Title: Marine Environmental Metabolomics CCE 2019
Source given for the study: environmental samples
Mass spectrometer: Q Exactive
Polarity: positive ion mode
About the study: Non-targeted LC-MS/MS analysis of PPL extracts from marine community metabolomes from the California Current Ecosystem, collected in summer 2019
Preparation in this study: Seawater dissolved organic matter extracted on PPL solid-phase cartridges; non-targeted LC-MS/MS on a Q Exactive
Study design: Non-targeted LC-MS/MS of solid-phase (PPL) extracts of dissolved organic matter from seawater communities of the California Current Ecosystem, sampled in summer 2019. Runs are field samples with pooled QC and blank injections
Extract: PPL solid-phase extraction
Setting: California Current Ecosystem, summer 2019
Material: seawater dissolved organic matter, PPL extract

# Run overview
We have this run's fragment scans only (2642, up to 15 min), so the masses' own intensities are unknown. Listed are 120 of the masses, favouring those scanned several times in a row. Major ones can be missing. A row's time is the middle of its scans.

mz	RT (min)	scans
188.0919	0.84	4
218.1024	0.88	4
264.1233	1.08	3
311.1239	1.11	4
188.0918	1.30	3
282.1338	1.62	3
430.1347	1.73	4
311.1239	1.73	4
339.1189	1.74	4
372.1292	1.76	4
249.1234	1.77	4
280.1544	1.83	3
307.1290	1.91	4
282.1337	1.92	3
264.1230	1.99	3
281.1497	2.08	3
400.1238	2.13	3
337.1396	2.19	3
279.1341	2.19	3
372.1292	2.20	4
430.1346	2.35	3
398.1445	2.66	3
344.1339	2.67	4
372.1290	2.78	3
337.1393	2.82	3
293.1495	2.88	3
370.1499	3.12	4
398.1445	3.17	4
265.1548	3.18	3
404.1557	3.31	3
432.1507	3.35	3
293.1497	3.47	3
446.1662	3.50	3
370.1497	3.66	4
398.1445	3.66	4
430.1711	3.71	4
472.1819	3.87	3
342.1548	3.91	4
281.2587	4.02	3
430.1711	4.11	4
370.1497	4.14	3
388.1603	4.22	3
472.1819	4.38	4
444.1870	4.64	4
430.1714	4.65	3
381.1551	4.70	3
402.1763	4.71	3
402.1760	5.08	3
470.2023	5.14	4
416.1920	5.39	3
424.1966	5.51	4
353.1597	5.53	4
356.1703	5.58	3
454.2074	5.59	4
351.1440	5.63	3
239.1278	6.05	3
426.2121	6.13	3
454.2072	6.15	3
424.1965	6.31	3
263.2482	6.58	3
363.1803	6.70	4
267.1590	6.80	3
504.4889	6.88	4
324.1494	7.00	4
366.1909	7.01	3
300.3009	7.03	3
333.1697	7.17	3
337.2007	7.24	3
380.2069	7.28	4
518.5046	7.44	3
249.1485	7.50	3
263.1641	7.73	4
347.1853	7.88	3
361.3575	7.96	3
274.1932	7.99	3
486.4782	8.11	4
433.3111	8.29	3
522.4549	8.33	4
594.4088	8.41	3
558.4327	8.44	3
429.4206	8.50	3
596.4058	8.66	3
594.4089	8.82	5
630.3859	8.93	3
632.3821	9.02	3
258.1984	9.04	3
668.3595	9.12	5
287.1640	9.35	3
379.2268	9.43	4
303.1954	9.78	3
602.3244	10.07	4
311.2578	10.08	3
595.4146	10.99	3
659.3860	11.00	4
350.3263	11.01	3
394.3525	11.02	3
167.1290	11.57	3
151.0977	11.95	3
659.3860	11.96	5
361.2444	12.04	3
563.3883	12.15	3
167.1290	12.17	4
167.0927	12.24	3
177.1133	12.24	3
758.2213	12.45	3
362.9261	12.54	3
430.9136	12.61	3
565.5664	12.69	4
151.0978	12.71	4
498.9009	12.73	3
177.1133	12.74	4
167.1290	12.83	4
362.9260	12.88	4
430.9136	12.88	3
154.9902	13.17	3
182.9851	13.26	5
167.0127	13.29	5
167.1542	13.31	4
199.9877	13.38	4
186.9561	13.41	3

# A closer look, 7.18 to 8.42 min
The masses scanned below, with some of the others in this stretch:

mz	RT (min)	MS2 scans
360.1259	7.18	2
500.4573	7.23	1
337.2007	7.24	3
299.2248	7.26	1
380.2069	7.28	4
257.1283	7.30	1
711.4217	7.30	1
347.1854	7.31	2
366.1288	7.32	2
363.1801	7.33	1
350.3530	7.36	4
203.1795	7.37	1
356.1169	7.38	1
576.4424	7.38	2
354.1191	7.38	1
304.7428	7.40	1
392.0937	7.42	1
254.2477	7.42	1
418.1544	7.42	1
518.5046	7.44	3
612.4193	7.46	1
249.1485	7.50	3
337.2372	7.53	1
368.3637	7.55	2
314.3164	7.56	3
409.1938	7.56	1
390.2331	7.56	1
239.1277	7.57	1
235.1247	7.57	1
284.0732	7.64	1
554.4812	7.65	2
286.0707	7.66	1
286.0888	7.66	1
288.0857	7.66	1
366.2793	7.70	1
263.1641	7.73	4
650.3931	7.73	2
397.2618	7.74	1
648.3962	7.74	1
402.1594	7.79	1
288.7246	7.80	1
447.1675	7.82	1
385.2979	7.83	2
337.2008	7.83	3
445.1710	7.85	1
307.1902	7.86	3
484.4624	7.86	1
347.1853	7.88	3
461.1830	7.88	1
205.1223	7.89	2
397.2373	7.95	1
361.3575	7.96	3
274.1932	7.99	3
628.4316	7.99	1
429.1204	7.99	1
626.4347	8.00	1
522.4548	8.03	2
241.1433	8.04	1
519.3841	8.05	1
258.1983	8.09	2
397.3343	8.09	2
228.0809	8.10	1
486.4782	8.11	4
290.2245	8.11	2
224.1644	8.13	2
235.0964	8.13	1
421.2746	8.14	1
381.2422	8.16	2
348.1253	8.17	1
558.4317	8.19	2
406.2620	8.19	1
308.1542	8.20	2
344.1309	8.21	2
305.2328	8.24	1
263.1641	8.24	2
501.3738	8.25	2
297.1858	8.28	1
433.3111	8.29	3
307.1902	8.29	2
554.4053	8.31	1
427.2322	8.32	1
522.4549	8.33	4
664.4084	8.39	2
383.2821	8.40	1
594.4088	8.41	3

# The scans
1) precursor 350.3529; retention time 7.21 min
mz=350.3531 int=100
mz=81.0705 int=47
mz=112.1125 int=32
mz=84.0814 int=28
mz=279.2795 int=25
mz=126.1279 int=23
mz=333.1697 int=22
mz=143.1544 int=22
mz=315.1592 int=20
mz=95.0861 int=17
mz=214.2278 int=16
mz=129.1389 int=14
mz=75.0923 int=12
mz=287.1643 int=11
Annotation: [M+H]+ of C22H43N3; a weak lead is CC(C)=CCCC(C)=CCCC(C)=CCNCCCNCCCCN or something close to it. (p = 0.51).
Assigned peaks: 75.0923 C3H11N2+; 81.0705 C6H9+; 84.0814 C5H10N+; 95.0861 C7H11+; 112.1125 C7H14N+; 126.1279 C8H16N+; 129.1389 C7H17N2+; 143.1544 C8H19N2+; 214.2278 C12H28N3+; 279.2795 C18H35N2+ loss of C4H9N; 350.3531 C22H44N3+ (precursor)

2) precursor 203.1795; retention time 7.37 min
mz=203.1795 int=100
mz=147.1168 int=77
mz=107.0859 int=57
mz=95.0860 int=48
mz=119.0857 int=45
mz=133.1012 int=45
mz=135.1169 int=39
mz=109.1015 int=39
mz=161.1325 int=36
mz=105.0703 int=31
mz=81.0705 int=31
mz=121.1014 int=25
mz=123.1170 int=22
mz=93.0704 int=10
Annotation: The ion is C15H23+. (p = 1.00).
Assigned peaks: 81.0705 C6H9+; 93.0704 C7H9+; 95.0860 C7H11+; 105.0703 C8H9+ loss of C7H14; 107.0859 C8H11+ loss of C7H12; 109.1015 C8H13+ loss of C7H10; 119.0857 C9H11+ loss of C6H12; 123.1170 C9H15+ loss of C6H8; 135.1169 C10H15+ loss of C5H8; 147.1168 C11H15+ loss of C4H8; 161.1325 C12H17+ loss of C3H6; 203.1795 C15H23+ (precursor)

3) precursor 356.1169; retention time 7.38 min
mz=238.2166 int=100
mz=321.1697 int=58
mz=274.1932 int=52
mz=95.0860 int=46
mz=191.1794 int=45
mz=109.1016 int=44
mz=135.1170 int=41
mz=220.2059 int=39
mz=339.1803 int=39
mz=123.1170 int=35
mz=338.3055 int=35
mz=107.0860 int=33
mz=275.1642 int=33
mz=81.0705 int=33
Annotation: By mass alone: 135.1170 C10H15+, 123.1170 C9H15+, 109.1016 C8H13+, 107.0860 C8H11+, 95.0860 C7H11+, 81.0705 C6H9+. Formula: undetermined. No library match.

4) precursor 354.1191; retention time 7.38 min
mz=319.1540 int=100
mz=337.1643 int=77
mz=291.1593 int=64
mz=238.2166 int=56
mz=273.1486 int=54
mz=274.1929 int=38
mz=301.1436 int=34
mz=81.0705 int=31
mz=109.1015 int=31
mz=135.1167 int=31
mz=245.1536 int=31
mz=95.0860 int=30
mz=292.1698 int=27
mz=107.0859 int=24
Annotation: Likely calcium adduct ion: CaC12H26O9+. (p = 0.51)

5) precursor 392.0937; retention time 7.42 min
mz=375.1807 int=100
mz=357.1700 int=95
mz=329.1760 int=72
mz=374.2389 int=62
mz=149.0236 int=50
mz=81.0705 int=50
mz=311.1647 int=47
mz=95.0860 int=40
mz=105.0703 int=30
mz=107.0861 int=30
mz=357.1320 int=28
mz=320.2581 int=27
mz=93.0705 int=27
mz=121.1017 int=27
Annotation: By mass alone: 107.0861 C8H11+, 105.0703 C8H9+, 95.0860 C7H11+, 93.0705 C7H9+, 81.0705 C6H9+. Formula: undetermined. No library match.

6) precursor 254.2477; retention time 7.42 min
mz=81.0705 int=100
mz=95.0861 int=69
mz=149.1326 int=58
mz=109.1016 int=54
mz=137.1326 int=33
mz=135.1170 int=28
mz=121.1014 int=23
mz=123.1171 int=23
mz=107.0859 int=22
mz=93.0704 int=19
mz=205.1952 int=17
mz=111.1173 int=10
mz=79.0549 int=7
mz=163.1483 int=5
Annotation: The ion is C16H32NO+. (p = 0.99). Class: Prenol lipids.
Assigned peaks: 79.0549 C6H7+; 81.0705 C6H9+; 93.0704 C7H9+; 95.0861 C7H11+; 107.0859 C8H11+; 109.1016 C8H13+; 111.1173 C8H15+; 123.1171 C9H15+; 135.1170 C10H15+; 137.1326 C10H17+; 205.1952 C15H25+

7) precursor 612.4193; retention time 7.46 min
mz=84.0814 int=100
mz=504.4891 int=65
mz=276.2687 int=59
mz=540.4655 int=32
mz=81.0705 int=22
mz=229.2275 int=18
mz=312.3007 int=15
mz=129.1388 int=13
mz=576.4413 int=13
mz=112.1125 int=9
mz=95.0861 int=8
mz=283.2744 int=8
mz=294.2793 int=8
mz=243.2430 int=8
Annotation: By mass alone: 129.1388 C7H17N2+, 112.1125 C7H14N+, 95.0861 C7H11+, 84.0814 C5H10N+, 81.0705 C6H9+. Commonly read as 84.0814 (lysine or pipecolate immonium), though other structures fit. Formula: undetermined. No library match.

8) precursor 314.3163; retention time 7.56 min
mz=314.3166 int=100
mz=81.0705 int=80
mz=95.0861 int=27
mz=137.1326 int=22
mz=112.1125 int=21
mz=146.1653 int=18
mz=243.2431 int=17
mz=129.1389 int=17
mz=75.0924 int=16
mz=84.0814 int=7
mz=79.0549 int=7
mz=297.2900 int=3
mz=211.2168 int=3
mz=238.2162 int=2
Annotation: Ion C18H40N3O+, likely [M+H]+ of C18H39N3O; structure open. (p = 0.82).
Assigned peaks: 75.0924 C3H11N2+; 79.0549 C6H7+; 81.0705 C6H9+; 84.0814 C5H10N+; 95.0861 C7H11+; 112.1125 C7H14N+; 129.1389 C7H17N2+; 137.1326 C10H17+; 146.1653 C7H20N3+; 243.2431 C14H31N2O+ loss of C4H9N; 314.3166 C18H40N3O+ (precursor)

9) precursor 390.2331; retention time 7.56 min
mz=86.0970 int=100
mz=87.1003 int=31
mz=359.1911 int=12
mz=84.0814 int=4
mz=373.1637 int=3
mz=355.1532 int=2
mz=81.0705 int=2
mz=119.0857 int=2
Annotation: Neutral losses: CH5N to 359.1911. By mass alone: 86.0970 C5H12N+. Commonly read as 86.0970 (leucine or isoleucine immonium), though other structures fit. Formula: undetermined. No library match.

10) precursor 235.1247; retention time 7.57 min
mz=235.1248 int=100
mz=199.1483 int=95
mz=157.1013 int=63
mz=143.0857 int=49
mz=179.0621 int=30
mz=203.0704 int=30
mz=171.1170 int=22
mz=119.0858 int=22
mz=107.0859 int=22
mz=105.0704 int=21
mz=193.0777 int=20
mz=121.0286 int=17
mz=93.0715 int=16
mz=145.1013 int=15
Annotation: Neutral losses: HCl to 199.1483, C3H6 to 193.0777, C4H8 to 179.0621. By mass alone: 171.1170 C13H15+, 157.1013 C12H13+, 145.1013 C11H13+, 143.0857 C11H11+, 119.0858 C9H11+, 107.0859 C8H11+, 105.0704 C8H9+. Tentative formulas, best first: C15H20Cl+ 0.17. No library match.

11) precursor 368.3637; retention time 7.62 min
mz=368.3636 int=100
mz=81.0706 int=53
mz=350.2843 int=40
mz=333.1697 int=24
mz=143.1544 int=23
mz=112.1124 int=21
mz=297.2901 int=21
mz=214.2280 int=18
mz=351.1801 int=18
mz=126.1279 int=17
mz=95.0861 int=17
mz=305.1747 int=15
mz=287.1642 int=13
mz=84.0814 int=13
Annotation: The ion is C22H46N3O+. This ion alone may not settle the call. (p = 0.90).
Assigned peaks: 81.0706 C6H9+; 84.0814 C5H10N+; 95.0861 C7H11+; 112.1124 C7H14N+; 126.1279 C8H16N+; 143.1544 C8H19N2+; 214.2280 C12H28N3+; 297.2901 C18H37N2O+ loss of C4H9N; 368.3636 C22H46N3O+ (precursor)

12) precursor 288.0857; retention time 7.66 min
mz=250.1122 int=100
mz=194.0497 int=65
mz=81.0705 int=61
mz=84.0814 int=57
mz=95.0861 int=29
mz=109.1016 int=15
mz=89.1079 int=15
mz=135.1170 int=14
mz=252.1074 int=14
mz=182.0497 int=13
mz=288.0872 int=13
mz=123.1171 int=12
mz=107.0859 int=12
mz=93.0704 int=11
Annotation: Tentative composition C11H17ClN5S+. What was isolated is the M+2 isotope of that ion. (p = 0.70)

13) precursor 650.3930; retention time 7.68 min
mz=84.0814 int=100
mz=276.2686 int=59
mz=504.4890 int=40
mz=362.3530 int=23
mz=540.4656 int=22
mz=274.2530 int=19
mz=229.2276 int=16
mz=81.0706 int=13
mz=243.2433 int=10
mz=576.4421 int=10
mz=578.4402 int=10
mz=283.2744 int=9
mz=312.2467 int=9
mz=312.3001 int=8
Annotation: By mass alone: 84.0814 C5H10N+, 81.0706 C6H9+. Commonly read as 84.0814 (lysine or pipecolate immonium), though other structures fit. Formula: undetermined. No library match.

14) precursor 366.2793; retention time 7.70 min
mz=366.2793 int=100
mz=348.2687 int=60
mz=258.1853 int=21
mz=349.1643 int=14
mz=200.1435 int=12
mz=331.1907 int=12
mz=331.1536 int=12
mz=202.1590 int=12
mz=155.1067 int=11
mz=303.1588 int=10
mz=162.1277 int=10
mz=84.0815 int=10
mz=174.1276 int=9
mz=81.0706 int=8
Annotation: Tentative composition C25H36NO+. (p = 0.82).
Assigned peaks: 81.0706 C6H9+; 84.0815 C5H10N+; 162.1277 C11H16N+; 174.1276 C12H16N+; 200.1435 C14H18N+; 202.1590 C14H20N+; 258.1853 C17H24NO+; 348.2687 C25H34N+ loss of H2O; 366.2793 C25H36NO+ (precursor)

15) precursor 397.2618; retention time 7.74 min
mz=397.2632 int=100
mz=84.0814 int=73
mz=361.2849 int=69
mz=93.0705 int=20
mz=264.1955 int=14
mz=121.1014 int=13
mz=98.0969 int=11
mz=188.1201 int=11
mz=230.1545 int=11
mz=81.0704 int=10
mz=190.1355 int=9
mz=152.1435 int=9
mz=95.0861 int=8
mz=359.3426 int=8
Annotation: By mass alone: 152.1435 C10H18N+, 98.0969 C6H12N+, 95.0861 C7H11+, 93.0705 C7H9+, 84.0814 C5H10N+, 81.0704 C6H9+. Commonly read as 84.0814 (lysine or pipecolate immonium), though other structures fit. Formula: undetermined. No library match.

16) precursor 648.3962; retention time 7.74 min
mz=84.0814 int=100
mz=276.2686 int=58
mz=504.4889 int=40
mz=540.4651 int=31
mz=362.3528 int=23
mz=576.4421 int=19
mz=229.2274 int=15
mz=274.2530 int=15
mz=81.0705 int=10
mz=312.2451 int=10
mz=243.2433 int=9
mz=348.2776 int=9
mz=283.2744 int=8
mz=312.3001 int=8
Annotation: By mass alone: 84.0814 C5H10N+, 81.0705 C6H9+. Commonly read as 84.0814 (lysine or pipecolate immonium), though other structures fit. Formula: undetermined. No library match.

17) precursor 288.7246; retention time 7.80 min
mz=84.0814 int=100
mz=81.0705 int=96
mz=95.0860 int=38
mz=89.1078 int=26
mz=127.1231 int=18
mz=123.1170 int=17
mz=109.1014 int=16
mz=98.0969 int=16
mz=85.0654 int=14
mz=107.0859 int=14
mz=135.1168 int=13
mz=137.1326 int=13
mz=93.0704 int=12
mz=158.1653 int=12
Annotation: By mass alone: 85.0654 C5H9O+, 84.0814 C5H10N+, 81.0705 C6H9+. Commonly read as 84.0814 (lysine or pipecolate immonium), though other structures fit. Formula: undetermined. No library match.

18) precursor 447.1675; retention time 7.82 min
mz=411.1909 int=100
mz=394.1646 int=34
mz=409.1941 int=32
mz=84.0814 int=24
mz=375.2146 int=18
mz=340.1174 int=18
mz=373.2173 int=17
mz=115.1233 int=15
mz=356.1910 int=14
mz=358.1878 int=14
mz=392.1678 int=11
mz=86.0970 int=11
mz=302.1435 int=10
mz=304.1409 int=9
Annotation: Neutral losses: HCl to 411.1909. By mass alone: 115.1233 C6H15N2+, 86.0970 C5H12N+, 84.0814 C5H10N+. Commonly read as 84.0814 (lysine or pipecolate immonium), though other structures fit. Formula: undetermined. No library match.

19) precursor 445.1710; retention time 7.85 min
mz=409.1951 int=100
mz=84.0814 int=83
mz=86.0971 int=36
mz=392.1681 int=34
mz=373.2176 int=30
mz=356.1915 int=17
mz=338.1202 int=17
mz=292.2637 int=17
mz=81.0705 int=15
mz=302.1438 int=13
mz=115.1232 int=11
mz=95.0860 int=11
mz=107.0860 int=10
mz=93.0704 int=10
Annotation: Neutral losses: HCl to 409.1951. By mass alone: 115.1232 C6H15N2+, 107.0860 C8H11+, 95.0860 C7H11+, 93.0704 C7H9+, 86.0971 C5H12N+, 84.0814 C5H10N+, 81.0705 C6H9+. Commonly read as 86.0971 (leucine or isoleucine immonium), 84.0814 (lysine or pipecolate immonium), though other structures fit. Tentative formulas, best first: C24H30ClN2O2S+ 0.31. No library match.

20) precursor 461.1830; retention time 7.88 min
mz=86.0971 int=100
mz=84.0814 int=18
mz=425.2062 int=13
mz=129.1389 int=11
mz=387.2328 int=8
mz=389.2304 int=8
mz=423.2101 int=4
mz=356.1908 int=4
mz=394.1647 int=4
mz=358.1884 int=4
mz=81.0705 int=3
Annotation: By mass alone: 129.1389 C7H17N2+, 86.0971 C5H12N+, 84.0814 C5H10N+. Commonly read as 86.0971 (leucine or isoleucine immonium), 84.0814 (lysine or pipecolate immonium), though other structures fit. Formula: undetermined. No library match.

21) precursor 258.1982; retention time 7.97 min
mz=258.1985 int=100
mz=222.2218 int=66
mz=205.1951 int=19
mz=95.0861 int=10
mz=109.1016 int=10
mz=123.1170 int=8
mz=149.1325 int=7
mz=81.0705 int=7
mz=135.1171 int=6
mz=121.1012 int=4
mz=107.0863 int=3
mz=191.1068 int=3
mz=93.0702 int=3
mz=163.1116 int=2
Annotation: Neutral losses: HCl to 222.2218. By mass alone: 149.1325 C11H17+, 135.1171 C10H15+, 123.1170 C9H15+, 109.1016 C8H13+, 95.0861 C7H11+, 81.0705 C6H9+. Formula: undetermined. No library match.

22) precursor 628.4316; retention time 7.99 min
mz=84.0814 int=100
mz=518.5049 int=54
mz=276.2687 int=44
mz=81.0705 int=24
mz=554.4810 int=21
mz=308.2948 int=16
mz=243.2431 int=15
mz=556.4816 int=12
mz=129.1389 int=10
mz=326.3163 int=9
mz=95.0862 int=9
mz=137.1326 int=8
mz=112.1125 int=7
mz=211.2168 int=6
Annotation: Tentative composition C36H58N3O6+. (p = 0.81).
Assigned peaks: 81.0705 C6H9+; 84.0814 C5H10N+; 95.0862 C7H11+; 112.1125 C7H14N+; 129.1389 C7H17N2+; 137.1326 C10H17+; 211.2168 C13H27N2+; 243.2431 C14H31N2O+; 276.2687 C19H34N+; 308.2948 C20H38NO+

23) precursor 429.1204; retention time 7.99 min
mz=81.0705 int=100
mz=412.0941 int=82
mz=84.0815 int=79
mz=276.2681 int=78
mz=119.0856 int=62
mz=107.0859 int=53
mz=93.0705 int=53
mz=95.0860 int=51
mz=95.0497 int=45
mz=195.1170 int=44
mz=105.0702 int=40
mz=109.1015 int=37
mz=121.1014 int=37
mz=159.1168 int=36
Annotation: Neutral losses: NH3 to 412.0941. By mass alone: 159.1168 C12H15+, 119.0856 C9H11+, 109.1015 C8H13+, 107.0859 C8H11+, 105.0702 C8H9+, 95.0860 C7H11+, 95.0497 C6H7O+, 93.0705 C7H9+, 84.0815 C5H10N+, 81.0705 C6H9+. Commonly read as 84.0815 (lysine or pipecolate immonium), though other structures fit. Tentative formulas, best first: C23H17N4O5+ 0.23; C18H22N4NaO5S+ 0.16. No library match.

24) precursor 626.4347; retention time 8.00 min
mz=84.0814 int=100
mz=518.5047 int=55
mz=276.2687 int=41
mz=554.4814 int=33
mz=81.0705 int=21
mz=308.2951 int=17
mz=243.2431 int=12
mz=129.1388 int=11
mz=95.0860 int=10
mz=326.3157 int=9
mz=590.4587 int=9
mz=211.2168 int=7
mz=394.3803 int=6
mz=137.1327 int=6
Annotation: By mass alone: 137.1327 C10H17+, 129.1388 C7H17N2+, 95.0860 C7H11+, 84.0814 C5H10N+, 81.0705 C6H9+. Commonly read as 84.0814 (lysine or pipecolate immonium), though other structures fit. Formula: undetermined. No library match.

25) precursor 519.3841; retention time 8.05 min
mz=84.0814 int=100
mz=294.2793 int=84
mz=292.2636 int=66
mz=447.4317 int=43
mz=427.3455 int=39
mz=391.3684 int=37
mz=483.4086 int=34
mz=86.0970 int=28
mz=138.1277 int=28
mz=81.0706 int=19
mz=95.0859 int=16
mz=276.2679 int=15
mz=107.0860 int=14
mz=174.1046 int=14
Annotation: Neutral losses: HCl to 483.4086. By mass alone: 138.1277 C9H16N+, 107.0860 C8H11+, 95.0859 C7H11+, 86.0970 C5H12N+, 84.0814 C5H10N+, 81.0706 C6H9+. Commonly read as 86.0970 (leucine or isoleucine immonium), 84.0814 (lysine or pipecolate immonium), though other structures fit. Formula: undetermined. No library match.

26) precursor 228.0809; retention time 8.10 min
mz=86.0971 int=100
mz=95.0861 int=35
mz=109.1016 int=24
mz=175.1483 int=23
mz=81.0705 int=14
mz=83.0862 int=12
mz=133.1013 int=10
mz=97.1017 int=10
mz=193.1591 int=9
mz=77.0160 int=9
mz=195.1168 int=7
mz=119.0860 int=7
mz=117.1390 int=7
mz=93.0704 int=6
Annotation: By mass alone: 119.0860 C9H11+, 109.1016 C8H13+, 97.1017 C7H13+, 95.0861 C7H11+, 93.0704 C7H9+, 86.0971 C5H12N+, 83.0862 C6H11+, 81.0705 C6H9+. Commonly read as 86.0971 (leucine or isoleucine immonium), though other structures fit. Formula: undetermined. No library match.

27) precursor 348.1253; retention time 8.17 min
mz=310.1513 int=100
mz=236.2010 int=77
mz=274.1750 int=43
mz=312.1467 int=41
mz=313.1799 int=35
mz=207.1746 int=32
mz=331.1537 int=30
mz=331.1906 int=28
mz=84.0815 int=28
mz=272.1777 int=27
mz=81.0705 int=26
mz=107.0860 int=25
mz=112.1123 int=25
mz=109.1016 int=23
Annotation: By mass alone: 112.1123 C7H14N+, 109.1016 C8H13+, 107.0860 C8H11+, 84.0815 C5H10N+, 81.0705 C6H9+. Commonly read as 84.0815 (lysine or pipecolate immonium), though other structures fit. Formula: undetermined. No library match.

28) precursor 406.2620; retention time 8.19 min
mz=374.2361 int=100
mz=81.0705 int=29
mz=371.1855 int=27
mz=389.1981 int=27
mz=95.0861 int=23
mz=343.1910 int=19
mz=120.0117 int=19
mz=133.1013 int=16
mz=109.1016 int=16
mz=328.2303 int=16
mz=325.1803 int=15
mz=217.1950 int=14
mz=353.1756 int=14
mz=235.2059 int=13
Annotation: Tentative composition C20H40NO5S+. (p = 0.82).
Assigned peaks: 81.0705 C6H9+; 95.0861 C7H11+; 109.1016 C8H13+; 120.0117 C3H6NO2S+; 217.1950 C16H25+; 235.2059 C16H27O+; 328.2303 C18H34NO2S+ loss of C2H6O3; 374.2361 C19H36NO4S+ loss of CH4O

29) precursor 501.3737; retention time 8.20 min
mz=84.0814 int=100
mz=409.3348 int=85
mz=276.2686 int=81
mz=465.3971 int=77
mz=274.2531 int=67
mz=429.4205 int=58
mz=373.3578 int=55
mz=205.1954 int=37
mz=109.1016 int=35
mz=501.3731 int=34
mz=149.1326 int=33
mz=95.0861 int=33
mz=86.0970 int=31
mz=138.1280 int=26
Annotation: By mass alone: 149.1326 C11H17+, 138.1280 C9H16N+, 109.1016 C8H13+, 95.0861 C7H11+, 86.0970 C5H12N+, 84.0814 C5H10N+. Commonly read as 86.0970 (leucine or isoleucine immonium), 84.0814 (lysine or pipecolate immonium), though other structures fit. Formula: undetermined. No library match.

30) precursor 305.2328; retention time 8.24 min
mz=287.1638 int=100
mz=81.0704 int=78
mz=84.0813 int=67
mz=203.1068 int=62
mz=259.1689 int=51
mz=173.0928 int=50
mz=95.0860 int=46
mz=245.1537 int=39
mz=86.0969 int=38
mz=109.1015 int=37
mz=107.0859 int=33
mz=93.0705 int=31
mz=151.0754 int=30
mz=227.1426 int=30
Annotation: By mass alone: 95.0860 C7H11+, 93.0705 C7H9+, 86.0969 C5H12N+, 84.0813 C5H10N+, 81.0704 C6H9+. Commonly read as 86.0969 (leucine or isoleucine immonium), 84.0813 (lysine or pipecolate immonium), though other structures fit. Formula: undetermined. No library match.

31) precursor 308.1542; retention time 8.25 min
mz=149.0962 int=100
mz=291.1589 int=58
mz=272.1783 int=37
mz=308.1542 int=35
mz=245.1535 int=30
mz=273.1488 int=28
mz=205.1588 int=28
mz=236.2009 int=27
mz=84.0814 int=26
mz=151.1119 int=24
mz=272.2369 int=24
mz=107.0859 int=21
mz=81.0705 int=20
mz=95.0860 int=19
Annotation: Neutral losses: HCl to 272.1783. By mass alone: 151.1119 C10H15O+, 149.0962 C10H13O+, 107.0859 C8H11+, 95.0860 C7H11+, 84.0814 C5H10N+, 81.0705 C6H9+. Commonly read as 84.0814 (lysine or pipecolate immonium), though other structures fit. Formula: undetermined. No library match.

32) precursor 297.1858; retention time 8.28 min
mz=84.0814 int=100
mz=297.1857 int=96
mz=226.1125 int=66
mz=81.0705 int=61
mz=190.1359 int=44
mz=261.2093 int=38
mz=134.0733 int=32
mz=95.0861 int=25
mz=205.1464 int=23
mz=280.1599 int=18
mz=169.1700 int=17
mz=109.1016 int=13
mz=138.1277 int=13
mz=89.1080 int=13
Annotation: Neutral losses: NH3 to 280.1599, HCl to 261.2093. By mass alone: 169.1700 C10H21N2+, 138.1277 C9H16N+, 109.1016 C8H13+, 95.0861 C7H11+, 89.1080 C4H13N2+, 84.0814 C5H10N+, 81.0705 C6H9+. Commonly read as 84.0814 (lysine or pipecolate immonium), though other structures fit. Formula: undetermined. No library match.

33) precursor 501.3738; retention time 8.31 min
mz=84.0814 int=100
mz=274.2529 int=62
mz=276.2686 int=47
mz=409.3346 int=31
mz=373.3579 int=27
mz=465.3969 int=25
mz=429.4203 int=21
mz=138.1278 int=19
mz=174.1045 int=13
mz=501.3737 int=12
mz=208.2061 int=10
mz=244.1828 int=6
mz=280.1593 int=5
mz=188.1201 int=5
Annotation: By mass alone: 138.1278 C9H16N+, 84.0814 C5H10N+. Commonly read as 84.0814 (lysine or pipecolate immonium), though other structures fit. Formula: undetermined. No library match.

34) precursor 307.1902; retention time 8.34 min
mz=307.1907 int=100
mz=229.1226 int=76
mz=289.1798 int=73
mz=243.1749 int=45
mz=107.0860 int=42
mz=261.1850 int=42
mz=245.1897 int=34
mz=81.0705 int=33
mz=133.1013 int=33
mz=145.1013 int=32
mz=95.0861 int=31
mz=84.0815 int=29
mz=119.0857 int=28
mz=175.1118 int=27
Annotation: Neutral losses: H2O to 289.1798, CH2O2 to 261.1850, CH2O2 + H2O to 243.1749. By mass alone: 145.1013 C11H13+, 119.0857 C9H11+, 107.0860 C8H11+, 95.0861 C7H11+, 84.0815 C5H10N+, 81.0705 C6H9+. Commonly read as 84.0815 (lysine or pipecolate immonium), though other structures fit. Formula: undetermined. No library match.

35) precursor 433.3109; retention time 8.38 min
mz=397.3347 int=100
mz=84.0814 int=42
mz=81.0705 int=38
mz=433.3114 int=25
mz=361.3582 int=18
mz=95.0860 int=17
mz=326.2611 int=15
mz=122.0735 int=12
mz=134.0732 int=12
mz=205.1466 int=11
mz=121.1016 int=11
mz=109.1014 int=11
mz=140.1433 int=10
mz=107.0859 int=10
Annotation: Neutral losses: HCl to 397.3347. By mass alone: 140.1433 C9H18N+, 109.1014 C8H13+, 107.0859 C8H11+, 95.0860 C7H11+, 84.0814 C5H10N+, 81.0705 C6H9+. Commonly read as 84.0814 (lysine or pipecolate immonium), though other structures fit. Formula: undetermined. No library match.

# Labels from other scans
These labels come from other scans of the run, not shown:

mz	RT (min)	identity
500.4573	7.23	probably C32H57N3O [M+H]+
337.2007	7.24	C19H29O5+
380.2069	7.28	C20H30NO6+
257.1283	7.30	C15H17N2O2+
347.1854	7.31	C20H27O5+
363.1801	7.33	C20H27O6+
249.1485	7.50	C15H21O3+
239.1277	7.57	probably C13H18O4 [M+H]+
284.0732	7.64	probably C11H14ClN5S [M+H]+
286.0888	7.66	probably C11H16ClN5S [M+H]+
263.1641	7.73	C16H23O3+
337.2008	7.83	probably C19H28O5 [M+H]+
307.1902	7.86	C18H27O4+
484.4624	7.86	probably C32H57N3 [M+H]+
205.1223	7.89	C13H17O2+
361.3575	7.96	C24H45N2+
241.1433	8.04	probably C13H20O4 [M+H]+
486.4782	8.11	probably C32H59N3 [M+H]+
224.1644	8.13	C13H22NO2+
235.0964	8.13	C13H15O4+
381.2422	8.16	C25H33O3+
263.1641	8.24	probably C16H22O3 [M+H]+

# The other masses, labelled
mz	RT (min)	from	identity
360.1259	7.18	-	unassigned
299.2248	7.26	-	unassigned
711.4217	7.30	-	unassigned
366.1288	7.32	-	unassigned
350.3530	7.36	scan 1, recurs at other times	tentatively CC(C)=CCCC(C)=CCCC(C)=CCNCCCNCCCCN or an isomer, C22H43N3 [M+H]+ (perhaps background, or a peak's tail)
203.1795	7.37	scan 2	C15H23+
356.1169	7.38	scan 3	unassigned
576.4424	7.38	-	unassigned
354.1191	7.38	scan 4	probably a calcium adduct ion
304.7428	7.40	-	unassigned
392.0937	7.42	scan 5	unassigned
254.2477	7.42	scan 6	C16H32NO+
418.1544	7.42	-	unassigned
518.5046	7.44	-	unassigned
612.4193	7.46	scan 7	unassigned
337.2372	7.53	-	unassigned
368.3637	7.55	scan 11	probably C22H46N3O+
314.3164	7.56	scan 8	probably C18H39N3O [M+H]+
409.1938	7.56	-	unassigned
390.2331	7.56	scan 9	unassigned
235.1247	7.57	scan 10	unassigned
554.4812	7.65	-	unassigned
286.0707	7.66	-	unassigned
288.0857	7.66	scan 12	perhaps an isotope peak of C11H17ClN5S+
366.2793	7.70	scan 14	tentatively C25H36NO+
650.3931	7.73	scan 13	unassigned
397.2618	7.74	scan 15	unassigned
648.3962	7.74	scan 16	unassigned
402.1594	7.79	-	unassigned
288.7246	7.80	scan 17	unassigned
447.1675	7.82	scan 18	unassigned
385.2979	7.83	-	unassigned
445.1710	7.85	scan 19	unassigned
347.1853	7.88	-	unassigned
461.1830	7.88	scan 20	unassigned
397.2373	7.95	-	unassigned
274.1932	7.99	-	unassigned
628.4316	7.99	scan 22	tentatively C36H58N3O6+
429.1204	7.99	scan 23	unassigned
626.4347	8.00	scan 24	unassigned
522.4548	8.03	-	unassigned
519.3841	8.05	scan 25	unassigned
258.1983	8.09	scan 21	unassigned
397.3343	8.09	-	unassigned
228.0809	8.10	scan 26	unassigned
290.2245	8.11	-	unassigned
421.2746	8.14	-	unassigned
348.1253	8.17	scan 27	unassigned
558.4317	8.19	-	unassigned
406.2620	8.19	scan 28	tentatively C20H40NO5S+
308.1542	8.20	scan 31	unassigned
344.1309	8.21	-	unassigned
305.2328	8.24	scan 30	unassigned
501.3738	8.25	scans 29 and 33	unassigned
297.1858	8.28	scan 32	unassigned
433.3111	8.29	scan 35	unassigned
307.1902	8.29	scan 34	unassigned
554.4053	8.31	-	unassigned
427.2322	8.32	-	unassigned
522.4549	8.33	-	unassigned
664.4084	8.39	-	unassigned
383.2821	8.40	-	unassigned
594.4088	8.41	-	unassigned